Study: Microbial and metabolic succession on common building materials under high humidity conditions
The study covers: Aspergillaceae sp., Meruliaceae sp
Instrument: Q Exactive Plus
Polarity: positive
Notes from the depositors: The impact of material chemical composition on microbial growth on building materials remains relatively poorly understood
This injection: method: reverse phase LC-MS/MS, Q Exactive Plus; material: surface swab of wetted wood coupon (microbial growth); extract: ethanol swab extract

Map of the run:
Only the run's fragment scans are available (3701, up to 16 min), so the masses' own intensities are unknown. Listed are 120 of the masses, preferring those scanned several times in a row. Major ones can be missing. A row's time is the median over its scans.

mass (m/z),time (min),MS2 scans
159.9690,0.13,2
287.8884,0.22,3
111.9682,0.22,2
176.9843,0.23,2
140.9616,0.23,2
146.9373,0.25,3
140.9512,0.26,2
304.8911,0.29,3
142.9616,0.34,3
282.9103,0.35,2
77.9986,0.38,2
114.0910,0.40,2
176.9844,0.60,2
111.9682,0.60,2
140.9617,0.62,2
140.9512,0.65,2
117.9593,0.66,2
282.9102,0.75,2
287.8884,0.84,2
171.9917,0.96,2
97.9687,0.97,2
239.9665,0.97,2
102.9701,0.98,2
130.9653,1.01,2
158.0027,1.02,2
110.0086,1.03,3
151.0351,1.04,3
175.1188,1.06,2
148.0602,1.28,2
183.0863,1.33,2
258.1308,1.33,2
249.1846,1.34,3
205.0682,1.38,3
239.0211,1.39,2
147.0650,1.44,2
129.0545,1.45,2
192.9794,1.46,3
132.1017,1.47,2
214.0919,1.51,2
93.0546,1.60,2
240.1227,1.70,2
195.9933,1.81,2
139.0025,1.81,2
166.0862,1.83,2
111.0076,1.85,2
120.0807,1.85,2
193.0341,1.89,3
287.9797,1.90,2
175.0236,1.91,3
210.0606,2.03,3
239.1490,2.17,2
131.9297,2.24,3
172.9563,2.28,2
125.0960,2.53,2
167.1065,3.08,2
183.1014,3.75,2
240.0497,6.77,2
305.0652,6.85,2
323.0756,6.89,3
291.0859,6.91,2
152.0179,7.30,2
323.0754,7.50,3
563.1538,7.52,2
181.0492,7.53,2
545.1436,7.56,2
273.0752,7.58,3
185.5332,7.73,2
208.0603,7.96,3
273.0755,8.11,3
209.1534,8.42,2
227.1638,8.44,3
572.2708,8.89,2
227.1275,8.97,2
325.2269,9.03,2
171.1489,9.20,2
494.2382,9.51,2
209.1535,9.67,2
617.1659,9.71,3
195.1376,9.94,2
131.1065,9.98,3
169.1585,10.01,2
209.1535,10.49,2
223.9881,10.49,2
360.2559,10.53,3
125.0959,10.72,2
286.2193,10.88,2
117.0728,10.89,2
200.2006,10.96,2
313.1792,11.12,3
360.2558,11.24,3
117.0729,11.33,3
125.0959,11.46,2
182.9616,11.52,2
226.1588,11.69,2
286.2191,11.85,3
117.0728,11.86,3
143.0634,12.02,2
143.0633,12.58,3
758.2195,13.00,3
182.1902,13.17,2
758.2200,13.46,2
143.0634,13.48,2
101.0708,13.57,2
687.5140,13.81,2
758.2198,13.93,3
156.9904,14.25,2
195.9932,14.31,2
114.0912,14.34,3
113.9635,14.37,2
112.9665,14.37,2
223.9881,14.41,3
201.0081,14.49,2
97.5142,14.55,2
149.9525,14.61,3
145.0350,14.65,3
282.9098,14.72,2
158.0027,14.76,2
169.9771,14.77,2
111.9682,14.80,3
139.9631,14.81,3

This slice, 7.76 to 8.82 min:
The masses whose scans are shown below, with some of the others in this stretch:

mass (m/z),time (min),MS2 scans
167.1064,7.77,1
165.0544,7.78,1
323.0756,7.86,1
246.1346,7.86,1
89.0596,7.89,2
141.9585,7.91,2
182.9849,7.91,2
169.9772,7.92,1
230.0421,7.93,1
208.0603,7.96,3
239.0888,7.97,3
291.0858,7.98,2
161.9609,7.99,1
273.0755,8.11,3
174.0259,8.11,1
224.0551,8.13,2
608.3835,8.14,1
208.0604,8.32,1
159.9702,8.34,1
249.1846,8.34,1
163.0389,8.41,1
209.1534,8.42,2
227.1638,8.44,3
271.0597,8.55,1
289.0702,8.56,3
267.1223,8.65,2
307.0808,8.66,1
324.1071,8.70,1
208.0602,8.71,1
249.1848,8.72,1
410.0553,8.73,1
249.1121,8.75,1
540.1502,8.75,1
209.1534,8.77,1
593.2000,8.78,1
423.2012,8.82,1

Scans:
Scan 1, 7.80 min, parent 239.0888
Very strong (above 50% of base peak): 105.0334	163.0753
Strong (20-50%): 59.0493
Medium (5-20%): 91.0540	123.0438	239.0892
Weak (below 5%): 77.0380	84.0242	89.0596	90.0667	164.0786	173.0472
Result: Tentatively Lactone G (AA-DEG), O=C1CCCCC(=O)OCCOCCO1 (C10H16O5, [M+Na]+). Another ion of the same compound would help confirm this.
Annotated peaks: 239.0892 precursor; 163.0753 C10H11O2+; 123.0438 C7H7O2+; 105.0334 C7H5O+; 91.0540 C7H7+; 89.0596 C4H9O2+; 77.0380 C6H5+; 59.0493 C3H7O+

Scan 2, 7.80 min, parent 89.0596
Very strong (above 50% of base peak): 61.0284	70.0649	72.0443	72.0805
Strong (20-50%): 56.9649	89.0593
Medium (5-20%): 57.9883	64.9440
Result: Neutral losses: C2H4 to 61.0284. By mass alone: 61.0284 C2H5O2+. No confident formula. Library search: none.

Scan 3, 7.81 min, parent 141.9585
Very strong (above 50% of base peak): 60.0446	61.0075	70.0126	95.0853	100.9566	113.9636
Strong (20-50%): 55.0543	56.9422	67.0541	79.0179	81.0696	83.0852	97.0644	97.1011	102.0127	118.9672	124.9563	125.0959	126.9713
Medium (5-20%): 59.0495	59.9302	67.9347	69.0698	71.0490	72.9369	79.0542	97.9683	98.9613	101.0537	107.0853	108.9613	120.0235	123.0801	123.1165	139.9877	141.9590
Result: Reads as iron adduct ion (FeC3H4NO2+).

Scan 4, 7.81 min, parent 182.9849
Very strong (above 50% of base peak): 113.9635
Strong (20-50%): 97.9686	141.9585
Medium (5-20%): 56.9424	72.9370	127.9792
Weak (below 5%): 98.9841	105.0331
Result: Reads as inorganic or metal-containing ion.

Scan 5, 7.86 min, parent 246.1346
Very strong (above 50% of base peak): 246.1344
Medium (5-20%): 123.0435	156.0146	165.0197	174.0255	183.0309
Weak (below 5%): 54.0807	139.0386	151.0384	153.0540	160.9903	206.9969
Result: No confident formula. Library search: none.

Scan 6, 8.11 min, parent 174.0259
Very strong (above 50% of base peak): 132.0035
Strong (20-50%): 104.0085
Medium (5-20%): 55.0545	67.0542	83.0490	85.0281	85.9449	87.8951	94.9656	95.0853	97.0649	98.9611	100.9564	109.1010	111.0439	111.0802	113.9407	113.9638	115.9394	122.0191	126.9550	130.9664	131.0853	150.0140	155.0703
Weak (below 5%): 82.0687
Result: No confident formula. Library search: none.

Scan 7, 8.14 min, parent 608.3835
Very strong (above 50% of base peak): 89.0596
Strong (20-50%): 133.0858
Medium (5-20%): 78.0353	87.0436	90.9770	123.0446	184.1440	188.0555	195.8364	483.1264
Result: C26H54O14, seen as [M+NH4]+; assigned to HO-PEG13-OH, OCCOCCOCCOCCOCCOCCOCCOCCOCCOCCOCCOCCOCCO.
Annotated peaks: 188.0555 C7H10NO5+; 133.0858 C6H13O3+; 123.0446 C7H7O2+; 89.0596 C4H9O2+; 87.0436 C4H7O2+
Ranked candidates for C26H54O14 [M+NH4]+: HO-PEG13-OH, OCCOCCOCCOCCOCCOCCOCCOCCOCCOCCOCCOCCOCCO 0.93; not listed 0.07

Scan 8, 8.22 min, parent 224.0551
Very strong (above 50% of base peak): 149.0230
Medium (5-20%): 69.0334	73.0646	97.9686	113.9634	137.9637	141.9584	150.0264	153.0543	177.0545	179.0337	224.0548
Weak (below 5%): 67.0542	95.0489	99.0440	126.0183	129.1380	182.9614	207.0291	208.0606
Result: Composition C10H10NO5+; not identified further.
Annotated peaks: 224.0548 precursor; 179.0337 C9H7O4+ loss of CH3NO; 153.0543 C8H9O3+ loss of C2HNO2; 149.0230 C8H5O3+ loss of C2H5NO2; 69.0334 C4H5O+

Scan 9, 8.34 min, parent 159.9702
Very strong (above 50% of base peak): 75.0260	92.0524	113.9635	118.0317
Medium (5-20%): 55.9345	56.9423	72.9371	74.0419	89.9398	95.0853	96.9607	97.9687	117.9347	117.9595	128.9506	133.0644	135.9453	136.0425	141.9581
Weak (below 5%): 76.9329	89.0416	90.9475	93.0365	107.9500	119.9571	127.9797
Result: Reads as inorganic or metal-containing ion.

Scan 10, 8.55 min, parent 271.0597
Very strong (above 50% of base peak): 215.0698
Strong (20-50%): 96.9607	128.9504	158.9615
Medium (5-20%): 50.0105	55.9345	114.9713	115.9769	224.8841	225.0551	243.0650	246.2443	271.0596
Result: Composition C15H11O5+; not identified further.
Annotated peaks: 271.0596 precursor; 243.0650 C14H11O4+ loss of CO; 225.0551 C14H9O3+ loss of CH2O2; 215.0698 C13H11O3+ loss of C2O2

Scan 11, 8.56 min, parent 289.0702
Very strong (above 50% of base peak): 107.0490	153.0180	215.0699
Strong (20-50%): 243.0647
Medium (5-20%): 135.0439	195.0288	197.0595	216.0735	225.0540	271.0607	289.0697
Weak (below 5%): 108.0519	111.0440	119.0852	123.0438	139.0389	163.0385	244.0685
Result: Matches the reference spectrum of Dihydrokaempferol. Formula C15H12O6, ion [M+H]+, structure O=C1c2c(O)cc(O)cc2OC(c2ccc(O)cc2)C1O.
Annotated peaks: 289.0697 precursor; 271.0607 C15H11O5+ loss of H2O; 243.0647 C14H11O4+ loss of CH2O2; 225.0540 C14H9O3+ loss of CH2O2 + H2O; 215.0699 C13H11O3+ loss of C2H2O3; 197.0595 C13H9O2+ loss of C2H4O4; 195.0288 C9H7O5+ loss of C6H6O; 163.0385 C9H7O3+; 153.0180 C7H5O4+; 139.0389 C7H7O3+; 135.0439 C8H7O2+; 123.0438 C7H7O2+; 111.0440 C6H7O2+; 107.0490 C7H7O+

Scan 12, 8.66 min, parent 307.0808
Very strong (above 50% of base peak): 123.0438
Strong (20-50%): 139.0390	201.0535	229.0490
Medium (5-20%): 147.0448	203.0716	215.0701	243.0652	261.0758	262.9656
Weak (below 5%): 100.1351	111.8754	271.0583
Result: Likely formula C15H14O7 ([M+H]+, ion C15H15O7+).
Annotated peaks: 261.0758 C14H13O5+ loss of CH2O2; 243.0652 C14H11O4+ loss of CH2O2 + H2O; 229.0490 C13H9O4+ loss of C2H6O3; 215.0701 C13H11O3+ loss of C2H4O4; 201.0535 C12H9O3+; 147.0448 C9H7O2+; 139.0390 C7H7O3+; 123.0438 C7H7O2+

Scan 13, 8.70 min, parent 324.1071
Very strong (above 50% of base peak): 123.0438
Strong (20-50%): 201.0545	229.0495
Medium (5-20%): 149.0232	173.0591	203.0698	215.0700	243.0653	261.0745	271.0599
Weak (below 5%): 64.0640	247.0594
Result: Comes out with scan 12, and together they fit one molecule, C15H14O7, as [M+H]+ there and [M+NH4]+ here. That would make the ion C15H18NO7+.
Annotated peaks: 271.0599 C15H11O5+ loss of 2 H2O + NH3; 261.0745 C14H13O5+ loss of CH5NO2; 247.0594 C13H11O5+ loss of C2H7NO2; 243.0653 C14H11O4+; 229.0495 C13H9O4+; 215.0700 C13H11O3+; 203.0698 C12H11O3+; 201.0545 C12H9O3+; 173.0591 C11H9O2+; 149.0232 C8H5O3+; 123.0438 C7H7O2+

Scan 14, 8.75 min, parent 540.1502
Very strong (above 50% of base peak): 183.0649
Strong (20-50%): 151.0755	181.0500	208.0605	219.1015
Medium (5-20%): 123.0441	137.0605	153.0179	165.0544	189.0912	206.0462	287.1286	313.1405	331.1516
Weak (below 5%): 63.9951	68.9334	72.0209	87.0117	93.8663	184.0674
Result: By mass alone: 151.0755 C9H11O2+, 123.0441 C7H7O2+. No confident formula. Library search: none.

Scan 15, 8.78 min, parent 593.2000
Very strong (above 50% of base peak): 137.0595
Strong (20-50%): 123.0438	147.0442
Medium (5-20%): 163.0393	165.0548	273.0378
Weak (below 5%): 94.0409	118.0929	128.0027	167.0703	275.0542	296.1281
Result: Composition C32H33O11+; not identified further.
Annotated peaks: 275.0542 C14H11O6+; 167.0703 C9H11O3+; 165.0548 C9H9O3+; 163.0393 C9H7O3+; 147.0442 C9H7O2+; 137.0595 C8H9O2+; 123.0438 C7H7O2+

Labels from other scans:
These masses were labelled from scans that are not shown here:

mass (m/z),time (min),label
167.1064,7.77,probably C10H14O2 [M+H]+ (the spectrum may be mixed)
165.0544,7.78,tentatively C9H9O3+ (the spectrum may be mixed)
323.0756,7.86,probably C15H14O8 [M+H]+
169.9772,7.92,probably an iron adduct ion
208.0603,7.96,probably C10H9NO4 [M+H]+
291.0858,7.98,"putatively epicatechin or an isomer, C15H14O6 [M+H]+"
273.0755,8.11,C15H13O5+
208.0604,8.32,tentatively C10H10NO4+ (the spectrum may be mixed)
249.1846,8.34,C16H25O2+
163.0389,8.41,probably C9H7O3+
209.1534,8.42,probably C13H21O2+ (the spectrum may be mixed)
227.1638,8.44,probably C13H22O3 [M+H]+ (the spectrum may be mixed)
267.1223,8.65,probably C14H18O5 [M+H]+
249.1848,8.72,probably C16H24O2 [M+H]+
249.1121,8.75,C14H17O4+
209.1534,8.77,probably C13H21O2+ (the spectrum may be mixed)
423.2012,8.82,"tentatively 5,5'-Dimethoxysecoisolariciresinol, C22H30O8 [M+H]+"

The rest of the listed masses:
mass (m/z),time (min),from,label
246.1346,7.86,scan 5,unassigned
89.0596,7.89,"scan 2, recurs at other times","unassigned (perhaps background, or a peak's tail)"
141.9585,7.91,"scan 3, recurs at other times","probably an iron adduct ion (perhaps background, or a peak's tail)"
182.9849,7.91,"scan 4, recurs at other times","probably an inorganic or metal-containing ion (perhaps background, or a peak's tail)"
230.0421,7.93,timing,probably [M+Na]+ of the molecule that gives 208.0603 (C10H9NO4)
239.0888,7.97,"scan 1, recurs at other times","tentatively Lactone G (AA-DEG), C10H16O5 [M+Na]+, usually a lab contaminant (perhaps background, or a peak's tail)"
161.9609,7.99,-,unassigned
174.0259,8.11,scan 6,unassigned
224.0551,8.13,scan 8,C10H10NO5+
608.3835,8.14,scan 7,"HO-PEG13-OH, C26H54O14 [M+NH4]+, usually a lab contaminant"
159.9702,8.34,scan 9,probably an inorganic or metal-containing ion
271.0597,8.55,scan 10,C15H11O5+
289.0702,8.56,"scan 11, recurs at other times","putatively Dihydrokaempferol, C15H12O6 [M+H]+ (perhaps background, or a peak's tail)"
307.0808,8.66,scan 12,probably C15H14O7 [M+H]+
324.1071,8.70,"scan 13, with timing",probably [M+NH4]+ of the molecule that gives 307.0808 (C15H14O7)
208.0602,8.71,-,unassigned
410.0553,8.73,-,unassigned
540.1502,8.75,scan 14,unassigned
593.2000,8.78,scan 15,C32H33O11+

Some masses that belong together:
- At 7.96 min, 2 masses probably come from one molecule, C10H9NO4: 208.0603 [M+H]+ and 230.0421 [M+Na]+.
- At 8.66 min, 2 masses probably come from one molecule, C15H14O7: 307.0808 [M+H]+ and 324.1071 [M+NH4]+.